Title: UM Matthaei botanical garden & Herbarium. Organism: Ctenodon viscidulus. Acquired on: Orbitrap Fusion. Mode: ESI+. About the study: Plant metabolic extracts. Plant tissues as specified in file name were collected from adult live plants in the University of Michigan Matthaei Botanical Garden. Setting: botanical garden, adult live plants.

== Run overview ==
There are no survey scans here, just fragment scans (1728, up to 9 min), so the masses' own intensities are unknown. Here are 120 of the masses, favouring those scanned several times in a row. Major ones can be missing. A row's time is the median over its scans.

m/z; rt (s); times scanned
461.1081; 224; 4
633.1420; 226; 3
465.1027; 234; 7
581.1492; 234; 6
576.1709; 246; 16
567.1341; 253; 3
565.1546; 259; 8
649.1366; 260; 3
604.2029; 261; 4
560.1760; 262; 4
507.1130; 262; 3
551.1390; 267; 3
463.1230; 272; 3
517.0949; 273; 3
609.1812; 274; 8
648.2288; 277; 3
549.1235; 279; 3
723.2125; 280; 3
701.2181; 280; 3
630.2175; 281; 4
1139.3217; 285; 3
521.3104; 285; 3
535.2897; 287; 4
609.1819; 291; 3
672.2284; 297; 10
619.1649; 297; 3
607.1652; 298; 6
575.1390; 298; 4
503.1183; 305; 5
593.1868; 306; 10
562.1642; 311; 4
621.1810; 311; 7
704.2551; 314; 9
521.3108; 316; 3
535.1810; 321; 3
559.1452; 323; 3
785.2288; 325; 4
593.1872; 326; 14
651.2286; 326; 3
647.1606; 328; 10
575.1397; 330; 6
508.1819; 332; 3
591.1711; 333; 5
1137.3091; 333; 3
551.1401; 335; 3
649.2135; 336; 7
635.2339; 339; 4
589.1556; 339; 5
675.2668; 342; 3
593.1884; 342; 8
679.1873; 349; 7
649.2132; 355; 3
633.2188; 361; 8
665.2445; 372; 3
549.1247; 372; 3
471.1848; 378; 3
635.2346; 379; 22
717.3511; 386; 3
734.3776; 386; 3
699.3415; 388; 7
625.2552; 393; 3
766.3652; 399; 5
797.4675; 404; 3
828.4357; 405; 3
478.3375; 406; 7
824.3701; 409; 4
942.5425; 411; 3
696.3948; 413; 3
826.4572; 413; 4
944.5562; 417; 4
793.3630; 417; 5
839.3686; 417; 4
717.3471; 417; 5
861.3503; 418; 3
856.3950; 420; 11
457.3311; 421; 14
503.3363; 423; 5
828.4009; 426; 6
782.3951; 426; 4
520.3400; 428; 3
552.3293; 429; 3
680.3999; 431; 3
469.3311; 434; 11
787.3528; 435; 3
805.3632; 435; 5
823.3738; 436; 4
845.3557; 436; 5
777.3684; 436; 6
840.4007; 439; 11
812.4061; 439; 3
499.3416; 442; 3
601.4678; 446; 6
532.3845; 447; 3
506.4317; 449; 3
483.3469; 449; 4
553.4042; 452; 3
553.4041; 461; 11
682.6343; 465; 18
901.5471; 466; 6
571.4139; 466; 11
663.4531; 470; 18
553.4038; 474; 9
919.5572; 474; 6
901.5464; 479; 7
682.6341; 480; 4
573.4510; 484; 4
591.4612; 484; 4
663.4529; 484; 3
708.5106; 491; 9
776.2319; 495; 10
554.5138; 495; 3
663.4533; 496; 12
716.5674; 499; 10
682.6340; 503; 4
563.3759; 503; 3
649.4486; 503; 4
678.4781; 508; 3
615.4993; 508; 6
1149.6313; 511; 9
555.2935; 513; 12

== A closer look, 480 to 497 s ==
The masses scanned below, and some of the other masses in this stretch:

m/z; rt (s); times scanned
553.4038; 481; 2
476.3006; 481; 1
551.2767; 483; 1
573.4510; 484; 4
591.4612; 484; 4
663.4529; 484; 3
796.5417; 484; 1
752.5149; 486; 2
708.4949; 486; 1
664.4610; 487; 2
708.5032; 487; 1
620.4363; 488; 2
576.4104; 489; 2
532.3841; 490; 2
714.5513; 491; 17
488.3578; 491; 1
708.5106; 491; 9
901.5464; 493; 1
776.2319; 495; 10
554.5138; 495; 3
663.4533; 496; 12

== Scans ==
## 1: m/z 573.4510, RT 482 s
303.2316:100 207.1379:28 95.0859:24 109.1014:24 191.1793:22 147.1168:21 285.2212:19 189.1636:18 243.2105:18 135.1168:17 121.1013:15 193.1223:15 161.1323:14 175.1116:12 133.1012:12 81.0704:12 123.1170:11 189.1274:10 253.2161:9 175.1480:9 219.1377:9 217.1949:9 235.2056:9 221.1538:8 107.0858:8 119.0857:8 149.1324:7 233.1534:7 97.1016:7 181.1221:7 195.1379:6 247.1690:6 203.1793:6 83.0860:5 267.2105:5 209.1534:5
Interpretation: Composition C36H61O5+; not identified further.
Peak assignments:
- 303.2316: C20H31O2+
- 285.2212: C20H29O+
- 267.2105: C20H27+
- 253.2161: C16H29O2+
- 247.1690: C16H23O2+
- 243.2105: C18H27+
- 235.2056: C16H27O+
- 233.1534: C15H21O2+
- 221.1538: C14H21O2+
- 219.1377: C14H19O2+
- 217.1949: C16H25+
- 209.1534: C13H21O2+
- 207.1379: C13H19O2+
- 203.1793: C15H23+
- 195.1379: C12H19O2+
- 193.1223: C12H17O2+
- 191.1793: C14H23+
- 189.1636: C14H21+
- 189.1274: C13H17O+
- 181.1221: C11H17O2+
- 175.1480: C13H19+
- 175.1116: C12H15O+
- 161.1323: C12H17+
- 149.1324: C11H17+
- 147.1168: C11H15+
- 135.1168: C10H15+
- 133.1012: C10H13+
- 123.1170: C9H15+
- 121.1013: C9H13+
- 119.0857: C9H11+
- 109.1014: C8H13+
- 107.0858: C8H11+
- 97.1016: C7H13+
- 95.0859: C7H11+
- 83.0860: C6H11+
- 81.0704: C6H9+

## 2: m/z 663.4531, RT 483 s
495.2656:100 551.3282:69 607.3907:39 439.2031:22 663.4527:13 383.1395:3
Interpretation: C42H63O4P, seen as [M+H]+. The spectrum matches Tris(2,4-di-tert-butylphenyl)phosphate, CC(C)(C)c1ccc(OP(=O)(Oc2ccc(C(C)(C)C)cc2C(C)(C)C)Oc2ccc(C(C)(C)C)cc2C(C)(C)C)c(C(C)(C)C)c1 (MSI level 2). Regioisomers cannot be ruled out by MS2.
Peak assignments:
- 663.4527: C42H64O4P+ precursor
- 607.3907: C38H56O4P+ (C4H8 lost)
- 551.3282: C34H48O4P+
- 495.2656: C30H40O4P+
- 439.2031: C26H32O4P+
- 383.1395: C22H24O4P+

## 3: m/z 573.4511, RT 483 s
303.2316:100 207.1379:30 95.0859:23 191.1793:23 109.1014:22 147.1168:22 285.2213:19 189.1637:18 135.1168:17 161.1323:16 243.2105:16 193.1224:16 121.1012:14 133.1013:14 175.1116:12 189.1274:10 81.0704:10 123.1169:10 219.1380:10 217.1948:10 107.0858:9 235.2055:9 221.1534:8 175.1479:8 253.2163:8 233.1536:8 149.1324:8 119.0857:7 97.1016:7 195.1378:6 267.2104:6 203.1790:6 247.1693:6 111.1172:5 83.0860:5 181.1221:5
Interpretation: Composition C36H61O5+; not identified further.
Peak assignments:
- 303.2316: C20H31O2+
- 285.2213: C20H29O+
- 267.2104: C20H27+
- 253.2163: C16H29O2+
- 247.1693: C16H23O2+
- 243.2105: C18H27+
- 235.2055: C16H27O+
- 233.1536: C15H21O2+
- 221.1534: C14H21O2+
- 219.1380: C14H19O2+
- 217.1948: C16H25+
- 207.1379: C13H19O2+
- 203.1790: C15H23+
- 195.1378: C12H19O2+
- 193.1224: C12H17O2+
- 191.1793: C14H23+
- 189.1637: C14H21+
- 189.1274: C13H17O+
- 181.1221: C11H17O2+
- 175.1479: C13H19+
- 175.1116: C12H15O+
- 161.1323: C12H17+
- 149.1324: C11H17+
- 147.1168: C11H15+
- 135.1168: C10H15+
- 133.1013: C10H13+
- 123.1169: C9H15+
- 121.1012: C9H13+
- 119.0857: C9H11+
- 111.1172: C8H15+
- 109.1014: C8H13+
- 107.0858: C8H11+
- 97.1016: C7H13+
- 95.0859: C7H11+
- 83.0860: C6H11+
- 81.0704: C6H9+

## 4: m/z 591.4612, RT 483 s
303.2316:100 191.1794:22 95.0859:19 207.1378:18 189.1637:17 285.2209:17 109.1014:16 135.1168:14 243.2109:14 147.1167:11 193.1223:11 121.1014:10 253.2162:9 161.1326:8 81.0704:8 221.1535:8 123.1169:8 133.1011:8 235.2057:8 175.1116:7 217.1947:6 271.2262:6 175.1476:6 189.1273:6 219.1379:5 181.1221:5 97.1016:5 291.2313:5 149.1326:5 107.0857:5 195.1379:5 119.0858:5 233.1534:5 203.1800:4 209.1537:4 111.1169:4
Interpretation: C36H63O6+; most likely C36H62O6 as [M+H]+. No structure assigned.
Peak assignments:
- 303.2316: C20H31O2+
- 291.2313: C19H31O2+
- 285.2209: C20H29O+
- 271.2262: C16H31O3+
- 253.2162: C16H29O2+
- 243.2109: C18H27+
- 235.2057: C16H27O+
- 233.1534: C15H21O2+
- 221.1535: C14H21O2+
- 219.1379: C14H19O2+
- 217.1947: C16H25+
- 209.1537: C13H21O2+
- 207.1378: C13H19O2+
- 203.1800: C15H23+
- 195.1379: C12H19O2+
- 193.1223: C12H17O2+
- 191.1794: C14H23+
- 189.1637: C14H21+
- 189.1273: C13H17O+
- 181.1221: C11H17O2+
- 175.1476: C13H19+
- 175.1116: C12H15O+
- 161.1326: C12H17+
- 149.1326: C11H17+
- 147.1167: C11H15+
- 135.1168: C10H15+
- 133.1011: C10H13+
- 123.1169: C9H15+
- 121.1014: C9H13+
- 119.0858: C9H11+
- 109.1014: C8H13+
- 107.0857: C8H11+
- 97.1016: C7H13+
- 95.0859: C7H11+
- 81.0704: C6H9+

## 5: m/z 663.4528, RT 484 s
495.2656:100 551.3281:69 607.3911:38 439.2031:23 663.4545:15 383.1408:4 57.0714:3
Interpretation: Putatively Tris(2,4-di-tert-butylphenyl)phosphate (C42H63O4P, [M+H]+): CC(C)(C)c1ccc(OP(=O)(Oc2ccc(C(C)(C)C)cc2C(C)(C)C)Oc2ccc(C(C)(C)C)cc2C(C)(C)C)c(C(C)(C)C)c1 Stereochemistry is not determined.
Peak assignments:
- 663.4545: C42H64O4P+ precursor
- 607.3911: C38H56O4P+ (C4H8 lost)
- 551.3281: C34H48O4P+
- 495.2656: C30H40O4P+
- 439.2031: C26H32O4P+
- 383.1408: C22H24O4P+

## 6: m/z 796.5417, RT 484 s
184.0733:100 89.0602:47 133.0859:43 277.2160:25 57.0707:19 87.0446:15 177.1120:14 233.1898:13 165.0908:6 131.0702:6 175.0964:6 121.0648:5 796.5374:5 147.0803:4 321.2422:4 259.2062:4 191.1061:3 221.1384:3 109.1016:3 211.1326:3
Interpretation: Small ions: 89.0602 C4H9O2+, 87.0446 C4H7O2+, 57.0707 C4H9+. Often a marker: 89.0602 (polyethylene glycol unit); isomers are possible. No confident formula. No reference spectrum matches.

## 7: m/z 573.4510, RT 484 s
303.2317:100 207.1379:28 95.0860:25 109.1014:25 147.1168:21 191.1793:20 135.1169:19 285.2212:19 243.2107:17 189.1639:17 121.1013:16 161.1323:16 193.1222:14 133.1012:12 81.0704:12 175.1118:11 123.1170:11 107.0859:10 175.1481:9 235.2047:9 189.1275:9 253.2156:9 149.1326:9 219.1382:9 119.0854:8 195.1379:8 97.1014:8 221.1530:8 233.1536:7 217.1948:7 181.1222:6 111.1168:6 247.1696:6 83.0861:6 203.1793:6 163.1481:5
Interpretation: Elutes with scan 4, and the two masses fit one molecule, C36H62O6, as [M+H]+ there and [M+H-H2O]+ here. That would make the ion C36H61O5+.
Peak assignments:
- 303.2317: C20H31O2+
- 285.2212: C20H29O+
- 253.2156: C16H29O2+
- 247.1696: C16H23O2+
- 243.2107: C18H27+
- 235.2047: C16H27O+
- 233.1536: C15H21O2+
- 221.1530: C14H21O2+
- 219.1382: C14H19O2+
- 217.1948: C16H25+
- 207.1379: C13H19O2+
- 203.1793: C15H23+
- 195.1379: C12H19O2+
- 193.1222: C12H17O2+
- 191.1793: C14H23+
- 189.1639: C14H21+
- 189.1275: C13H17O+
- 181.1222: C11H17O2+
- 175.1481: C13H19+
- 175.1118: C12H15O+
- 163.1481: C12H19+
- 161.1323: C12H17+
- 149.1326: C11H17+
- 147.1168: C11H15+
- 135.1169: C10H15+
- 133.1012: C10H13+
- 123.1170: C9H15+
- 121.1013: C9H13+
- 119.0854: C9H11+
- 111.1168: C8H15+
- 109.1014: C8H13+
- 107.0859: C8H11+
- 97.1014: C7H13+
- 95.0860: C7H11+
- 83.0861: C6H11+
- 81.0704: C6H9+

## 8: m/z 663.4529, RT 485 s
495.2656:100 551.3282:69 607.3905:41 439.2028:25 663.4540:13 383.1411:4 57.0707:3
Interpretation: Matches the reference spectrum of Tris(2,4-di-tert-butylphenyl)phosphate. Formula C42H63O4P, ion [M+H]+, structure c1c(C(C)(C)C)ccc(OP(=O)(Oc2ccc(C(C)(C)C)cc2C(C)(C)C)Oc2ccc(C(C)(C)C)cc2C(C)(C)C)c1C(C)(C)C.
Peak assignments:
- 663.4540: C42H64O4P+ precursor
- 607.3905: C38H56O4P+ (C4H8 lost)
- 551.3282: C34H48O4P+
- 495.2656: C30H40O4P+
- 439.2028: C26H32O4P+
- 383.1411: C22H24O4P+

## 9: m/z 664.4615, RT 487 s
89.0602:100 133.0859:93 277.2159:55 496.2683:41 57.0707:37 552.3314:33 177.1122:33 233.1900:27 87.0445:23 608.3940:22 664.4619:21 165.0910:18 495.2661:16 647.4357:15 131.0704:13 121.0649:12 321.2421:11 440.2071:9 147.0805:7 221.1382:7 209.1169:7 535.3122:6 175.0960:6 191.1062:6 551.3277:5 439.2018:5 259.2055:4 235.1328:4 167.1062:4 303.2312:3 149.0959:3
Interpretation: C34H66NO11+; most likely C34H62O11 as [M+NH4]+. No structure assigned.
Candidates for C34H62O11 [M+NH4]+, with the chance of each:
- Oxtoxynol-10, CC(C)(C)CC(C)(C)c1ccc(OCCOCCOCCOCCOCCOCCOCCOCCOCCOCCO)cc1, p=0.48
- CCCCCCCCc1ccc(OCCOCCOCCOCCOCCOCCOCCOCCOCCOCCO)cc1, p=0.10
- none of these, p=0.42
Peak assignments:
- 664.4619: C34H66NO11+ precursor
- 647.4357: C34H63O11+ (NH3 lost)
- 535.3122: C26H47O11+
- 321.2421: C20H33O3+
- 277.2159: C18H29O2+
- 259.2055: C18H27O+
- 235.1328: C14H19O3+
- 233.1900: C16H25O+
- 221.1382: C10H21O5+
- 209.1169: C12H17O3+
- 191.1062: C12H15O2+
- 177.1122: C8H17O4+
- 175.0960: C8H15O4+
- 165.0910: C10H13O2+
- 147.0805: C10H11O+
- 133.0859: C6H13O3+
- 131.0704: C6H11O3+
- 121.0649: C8H9O+
- 89.0602: C4H9O2+
- 87.0445: C4H7O2+
- 57.0707: C4H9+

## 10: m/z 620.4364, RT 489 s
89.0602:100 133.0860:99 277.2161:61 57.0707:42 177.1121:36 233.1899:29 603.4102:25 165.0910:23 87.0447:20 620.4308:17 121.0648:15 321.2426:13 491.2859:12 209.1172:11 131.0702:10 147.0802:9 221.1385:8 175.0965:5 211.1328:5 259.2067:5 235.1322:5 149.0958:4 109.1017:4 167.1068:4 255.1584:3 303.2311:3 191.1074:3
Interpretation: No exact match. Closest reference: Nonoxynol-9, CCCCCCCCCc1ccc(OCCOCCOCCOCCOCCOCCOCCOCCOCCO)cc1 ([M+NH4]+ 634.4525), shifted by -14.0157 (-CH2). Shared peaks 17, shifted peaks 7. So [M+NH4]+ of C32H58O10. Suggests one CH2 fewer (demethylated form or lower homolog). The scaffold is a hypothesis.
Peak assignments:
- 620.4308: C32H62NO10+ precursor
- 603.4102: C32H59O10+ (NH3 lost)
- 491.2859: C24H43O10+
- 321.2426: C20H33O3+
- 277.2161: C18H29O2+
- 259.2067: C18H27O+
- 233.1899: C16H25O+
- 221.1385: C10H21O5+
- 211.1328: C12H19O3+
- 209.1172: C12H17O3+
- 191.1074: C12H15O2+
- 177.1121: C8H17O4+
- 175.0965: C8H15O4+
- 165.0910: C10H13O2+
- 149.0958: C10H13O+
- 147.0802: C10H11O+
- 133.0860: C6H13O3+
- 131.0702: C6H11O3+
- 121.0648: C8H9O+
- 89.0602: C4H9O2+
- 87.0447: C4H7O2+
- 57.0707: C4H9+

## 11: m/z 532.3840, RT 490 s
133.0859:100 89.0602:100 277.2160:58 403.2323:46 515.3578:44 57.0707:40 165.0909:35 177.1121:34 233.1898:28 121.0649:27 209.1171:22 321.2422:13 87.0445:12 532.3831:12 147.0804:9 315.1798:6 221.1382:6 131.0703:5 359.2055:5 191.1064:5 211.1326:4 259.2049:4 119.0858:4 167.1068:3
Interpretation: Likely CC(C)(C)CC(C)(C)c1ccc(OCCOCCOCCOCCOCCOCCOCCO)cc1 (C28H50O8, [M+NH4]+). Class: Benzene and substituted derivatives.
Candidates for C28H50O8 [M+NH4]+, with the chance of each:
- CC(C)(C)CC(C)(C)c1ccc(OCCOCCOCCOCCOCCOCCOCCO)cc1, p=0.79
- none of these, p=0.21
Peak assignments:
- 532.3831: C28H54NO8+ precursor
- 515.3578: C28H51O8+ (NH3 lost)
- 403.2323: C20H35O8+
- 359.2055: C18H31O7+
- 315.1798: C16H27O6+
- 277.2160: C18H29O2+
- 233.1898: C16H25O+
- 211.1326: C12H19O3+
- 209.1171: C12H17O3+
- 191.1064: C12H15O2+
- 165.0909: C10H13O2+
- 147.0804: C10H11O+
- 131.0703: C6H11O3+
- 121.0649: C8H9O+
- 87.0445: C4H7O2+
- 57.0707: C4H9+

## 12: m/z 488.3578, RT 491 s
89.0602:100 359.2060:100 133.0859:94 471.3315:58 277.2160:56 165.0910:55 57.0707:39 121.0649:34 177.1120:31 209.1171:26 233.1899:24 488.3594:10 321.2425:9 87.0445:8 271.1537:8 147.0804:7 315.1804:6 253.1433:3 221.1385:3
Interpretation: Likely CC(C)(C)CC(C)(C)c1ccc(OCCOCCOCCOCCOCCOCCO)cc1 (C26H46O7, [M+NH4]+). Class: Benzene and substituted derivatives.
Candidates for C26H46O7 [M+NH4]+, with the chance of each:
- CC(C)(C)CC(C)(C)c1ccc(OCCOCCOCCOCCOCCOCCO)cc1, p=0.78
- none of these, p=0.22
Peak assignments:
- 488.3594: C26H50NO7+ precursor
- 471.3315: C26H47O7+ (NH3 lost)
- 359.2060: C18H31O7+
- 315.1804: C16H27O6+
- 271.1537: C14H23O5+
- 233.1899: C16H25O+
- 209.1171: C12H17O3+
- 165.0910: C10H13O2+
- 147.0804: C10H11O+
- 121.0649: C8H9O+
- 87.0445: C4H7O2+
- 57.0707: C4H9+

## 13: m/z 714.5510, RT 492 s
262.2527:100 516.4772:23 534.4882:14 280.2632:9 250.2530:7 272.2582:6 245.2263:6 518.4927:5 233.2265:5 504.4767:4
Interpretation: A weak lead: HexCer 34:2;O3, C40H75NO9, [M+H]+.
Peak assignments:
- 534.4882: C34H64NO3+
- 518.4927: C34H64NO2+
- 516.4772: C34H62NO2+
- 504.4767: C33H62NO2+
- 280.2632: C18H34NO+
- 272.2582: C16H34NO2+
- 262.2527: C18H32N+
- 250.2530: C17H32N+
- 245.2263: C18H29+
- 233.2265: C17H29+

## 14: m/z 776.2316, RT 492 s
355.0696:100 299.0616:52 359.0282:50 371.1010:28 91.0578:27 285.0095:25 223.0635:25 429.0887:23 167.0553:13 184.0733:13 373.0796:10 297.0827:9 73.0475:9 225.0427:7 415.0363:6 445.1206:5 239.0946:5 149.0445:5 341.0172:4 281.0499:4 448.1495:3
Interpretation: Likely siloxane background ion.

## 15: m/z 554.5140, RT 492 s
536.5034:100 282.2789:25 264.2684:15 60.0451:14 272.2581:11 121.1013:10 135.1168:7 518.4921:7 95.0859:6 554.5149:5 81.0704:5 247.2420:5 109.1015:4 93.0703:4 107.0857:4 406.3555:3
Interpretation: Composition C34H68NO4+; not identified further. Class: Sphingolipids.
Peak assignments:
- 554.5149: C34H68NO4+ precursor
- 536.5034: C34H66NO3+ (H2O lost)
- 518.4921: C34H64NO2+ (2 H2O lost)
- 282.2789: C18H36NO+
- 272.2581: C16H34NO2+
- 264.2684: C18H34N+
- 247.2420: C18H31+
- 135.1168: C10H15+
- 121.1013: C9H13+
- 95.0859: C7H11+
- 81.0704: C6H9+
- 60.0451: C2H6NO+

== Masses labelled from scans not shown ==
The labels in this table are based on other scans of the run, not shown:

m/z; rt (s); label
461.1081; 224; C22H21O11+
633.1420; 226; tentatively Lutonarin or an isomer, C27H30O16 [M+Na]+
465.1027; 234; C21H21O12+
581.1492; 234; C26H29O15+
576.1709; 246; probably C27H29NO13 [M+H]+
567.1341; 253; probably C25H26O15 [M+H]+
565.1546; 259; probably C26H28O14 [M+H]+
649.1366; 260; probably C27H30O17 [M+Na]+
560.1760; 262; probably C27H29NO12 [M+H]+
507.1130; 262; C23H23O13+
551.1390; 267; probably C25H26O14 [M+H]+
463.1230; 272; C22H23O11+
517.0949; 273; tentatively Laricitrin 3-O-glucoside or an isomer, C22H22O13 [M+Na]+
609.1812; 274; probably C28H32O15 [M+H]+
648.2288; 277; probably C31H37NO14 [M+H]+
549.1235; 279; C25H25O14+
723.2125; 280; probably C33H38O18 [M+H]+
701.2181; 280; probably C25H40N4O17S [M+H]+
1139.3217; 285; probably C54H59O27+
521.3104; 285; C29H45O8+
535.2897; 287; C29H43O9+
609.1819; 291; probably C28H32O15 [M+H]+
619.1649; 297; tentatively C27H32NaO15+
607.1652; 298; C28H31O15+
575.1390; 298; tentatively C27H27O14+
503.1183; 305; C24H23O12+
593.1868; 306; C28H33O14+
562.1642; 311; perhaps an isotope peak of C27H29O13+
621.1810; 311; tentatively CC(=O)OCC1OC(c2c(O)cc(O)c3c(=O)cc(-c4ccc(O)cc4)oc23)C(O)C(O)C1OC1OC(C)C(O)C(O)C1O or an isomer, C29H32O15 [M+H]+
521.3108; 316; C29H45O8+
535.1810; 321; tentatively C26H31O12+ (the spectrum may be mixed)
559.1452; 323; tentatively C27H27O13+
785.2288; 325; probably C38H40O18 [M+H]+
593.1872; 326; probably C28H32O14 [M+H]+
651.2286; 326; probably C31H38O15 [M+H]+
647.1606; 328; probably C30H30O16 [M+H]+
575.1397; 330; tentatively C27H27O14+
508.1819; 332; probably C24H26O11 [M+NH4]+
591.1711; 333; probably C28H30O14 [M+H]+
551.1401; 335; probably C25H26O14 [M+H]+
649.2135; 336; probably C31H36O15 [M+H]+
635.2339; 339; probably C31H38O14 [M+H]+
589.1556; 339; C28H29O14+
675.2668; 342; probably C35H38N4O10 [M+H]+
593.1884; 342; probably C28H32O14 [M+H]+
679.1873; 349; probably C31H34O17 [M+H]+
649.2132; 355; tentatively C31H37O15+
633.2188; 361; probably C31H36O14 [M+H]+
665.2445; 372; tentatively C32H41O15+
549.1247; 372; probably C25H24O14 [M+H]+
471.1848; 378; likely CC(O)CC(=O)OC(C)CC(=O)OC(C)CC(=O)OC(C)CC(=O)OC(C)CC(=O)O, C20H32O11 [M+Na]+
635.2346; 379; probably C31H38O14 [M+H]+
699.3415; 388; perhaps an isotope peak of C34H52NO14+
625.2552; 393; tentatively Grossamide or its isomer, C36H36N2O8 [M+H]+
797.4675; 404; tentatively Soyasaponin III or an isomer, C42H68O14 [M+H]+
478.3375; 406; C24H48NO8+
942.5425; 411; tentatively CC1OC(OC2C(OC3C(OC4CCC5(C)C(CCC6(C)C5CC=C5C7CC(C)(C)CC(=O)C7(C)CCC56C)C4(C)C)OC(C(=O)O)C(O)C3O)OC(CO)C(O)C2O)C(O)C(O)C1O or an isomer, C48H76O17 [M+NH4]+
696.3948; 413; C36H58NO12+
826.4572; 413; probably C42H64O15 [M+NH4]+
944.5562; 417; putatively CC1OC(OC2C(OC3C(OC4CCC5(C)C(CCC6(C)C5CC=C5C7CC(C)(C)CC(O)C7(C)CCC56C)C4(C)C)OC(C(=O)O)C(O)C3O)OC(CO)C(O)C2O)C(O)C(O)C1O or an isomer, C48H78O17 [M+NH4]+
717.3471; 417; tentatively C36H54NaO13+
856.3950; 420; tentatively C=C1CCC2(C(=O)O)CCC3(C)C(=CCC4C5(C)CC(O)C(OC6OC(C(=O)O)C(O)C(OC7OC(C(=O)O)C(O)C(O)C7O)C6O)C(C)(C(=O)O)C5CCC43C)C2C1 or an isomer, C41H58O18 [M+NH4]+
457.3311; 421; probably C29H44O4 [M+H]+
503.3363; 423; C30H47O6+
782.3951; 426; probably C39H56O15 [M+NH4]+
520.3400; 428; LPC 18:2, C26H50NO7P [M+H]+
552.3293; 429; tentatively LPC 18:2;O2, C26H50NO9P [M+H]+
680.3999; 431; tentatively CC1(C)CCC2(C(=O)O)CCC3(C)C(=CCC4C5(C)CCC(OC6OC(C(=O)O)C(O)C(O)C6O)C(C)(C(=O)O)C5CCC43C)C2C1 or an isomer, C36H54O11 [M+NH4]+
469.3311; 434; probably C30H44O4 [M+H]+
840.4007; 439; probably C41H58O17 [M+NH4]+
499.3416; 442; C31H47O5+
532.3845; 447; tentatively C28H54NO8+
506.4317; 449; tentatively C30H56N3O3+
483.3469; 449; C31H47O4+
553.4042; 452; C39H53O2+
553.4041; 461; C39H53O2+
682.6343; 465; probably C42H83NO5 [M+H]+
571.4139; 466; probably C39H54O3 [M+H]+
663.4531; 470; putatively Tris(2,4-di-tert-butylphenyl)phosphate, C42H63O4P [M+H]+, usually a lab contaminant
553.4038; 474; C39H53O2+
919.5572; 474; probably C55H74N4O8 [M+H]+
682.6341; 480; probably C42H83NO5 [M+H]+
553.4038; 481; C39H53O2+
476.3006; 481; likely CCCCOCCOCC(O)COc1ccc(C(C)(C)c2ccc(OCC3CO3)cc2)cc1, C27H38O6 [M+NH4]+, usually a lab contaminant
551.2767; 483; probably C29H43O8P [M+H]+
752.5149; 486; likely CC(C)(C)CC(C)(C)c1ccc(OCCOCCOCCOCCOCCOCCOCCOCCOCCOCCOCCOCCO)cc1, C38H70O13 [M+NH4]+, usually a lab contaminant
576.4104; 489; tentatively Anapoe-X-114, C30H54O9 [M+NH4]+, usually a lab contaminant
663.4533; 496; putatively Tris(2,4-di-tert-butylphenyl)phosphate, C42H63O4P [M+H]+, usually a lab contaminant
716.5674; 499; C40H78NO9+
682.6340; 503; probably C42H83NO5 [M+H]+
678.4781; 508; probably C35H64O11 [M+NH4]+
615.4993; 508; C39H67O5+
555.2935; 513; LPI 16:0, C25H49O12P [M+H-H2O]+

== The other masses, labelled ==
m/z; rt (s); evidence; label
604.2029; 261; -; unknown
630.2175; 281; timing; probably [M+H-H2O]+ of the molecule that gives 648.2288 (C31H37NO14)
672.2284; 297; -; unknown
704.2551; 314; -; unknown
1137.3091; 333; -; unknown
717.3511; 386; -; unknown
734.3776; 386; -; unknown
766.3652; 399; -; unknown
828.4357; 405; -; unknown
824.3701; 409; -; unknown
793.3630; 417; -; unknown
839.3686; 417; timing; probably [M+H]+ of the molecule that gives 856.3950 (C41H58O18)
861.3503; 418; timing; probably [M+Na]+ of the molecule that gives 856.3950 (C41H58O18)
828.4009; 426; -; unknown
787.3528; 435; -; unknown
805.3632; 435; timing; probably [M+H-H2O]+ of the molecule that gives 840.4007 (C41H58O17)
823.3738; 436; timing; probably [M+H]+ of the molecule that gives 840.4007 (C41H58O17)
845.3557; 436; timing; probably [M+Na]+ of the molecule that gives 840.4007 (C41H58O17)
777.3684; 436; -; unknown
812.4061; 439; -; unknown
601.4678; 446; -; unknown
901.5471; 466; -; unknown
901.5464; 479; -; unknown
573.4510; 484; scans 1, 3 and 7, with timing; probably [M+H-H2O]+ of the molecule that gives 591.4612 (C36H62O6)
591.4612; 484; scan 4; probably C36H62O6 [M+H]+
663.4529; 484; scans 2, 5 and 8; putatively Tris(2,4-di-tert-butylphenyl)phosphate, C42H63O4P [M+H]+, usually a lab contaminant
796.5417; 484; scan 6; unknown
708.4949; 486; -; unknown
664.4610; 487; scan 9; probably C34H62O11 [M+NH4]+, in a PEG-type series, so probably a contaminant
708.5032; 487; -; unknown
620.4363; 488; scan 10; probably C32H58O10 [M+NH4]+, in a PEG-type series, so probably a contaminant
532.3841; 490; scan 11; likely CC(C)(C)CC(C)(C)c1ccc(OCCOCCOCCOCCOCCOCCOCCO)cc1, C28H50O8 [M+NH4]+, usually a lab contaminant
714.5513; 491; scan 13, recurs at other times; tentatively HexCer 34:2;O3, C40H75NO9 [M+H]+ (perhaps background, or a peak's tail)
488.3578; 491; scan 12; likely CC(C)(C)CC(C)(C)c1ccc(OCCOCCOCCOCCOCCOCCO)cc1, C26H46O7 [M+NH4]+, usually a lab contaminant
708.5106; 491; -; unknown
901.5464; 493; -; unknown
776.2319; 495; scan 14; probably a siloxane background ion
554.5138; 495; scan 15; C34H68NO4+
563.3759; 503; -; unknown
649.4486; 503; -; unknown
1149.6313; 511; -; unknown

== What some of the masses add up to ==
- At 277 s, 2 masses probably come from one molecule, C31H37NO14: 648.2288 [M+H]+ and 630.2175 [M+H-H2O]+.
- At 420 s, 3 masses probably come from one molecule, tentatively C=C1CCC2(C(=O)O)CCC3(C)C(=CCC4C5(C)CC(O)C(OC6OC(C(=O)O)C(O)C(OC7OC(C(=O)O)C(O)C(O)C7O)C6O)C(C)(C(=O)O)C5CCC43C)C2C1 or an isomer (C41H58O18): 856.3950 [M+NH4]+, 839.3686 [M+H]+ and 861.3503 [M+Na]+.
- At 439 s, 4 masses probably come from one molecule, C41H58O17: 840.4007 [M+NH4]+, 823.3738 [M+H]+, 845.3557 [M+Na]+ and 805.3632 [M+H-H2O]+.
- At 484 s, 2 masses probably come from one molecule, C36H62O6: 591.4612 [M+H]+ and 573.4510 [M+H-H2O]+.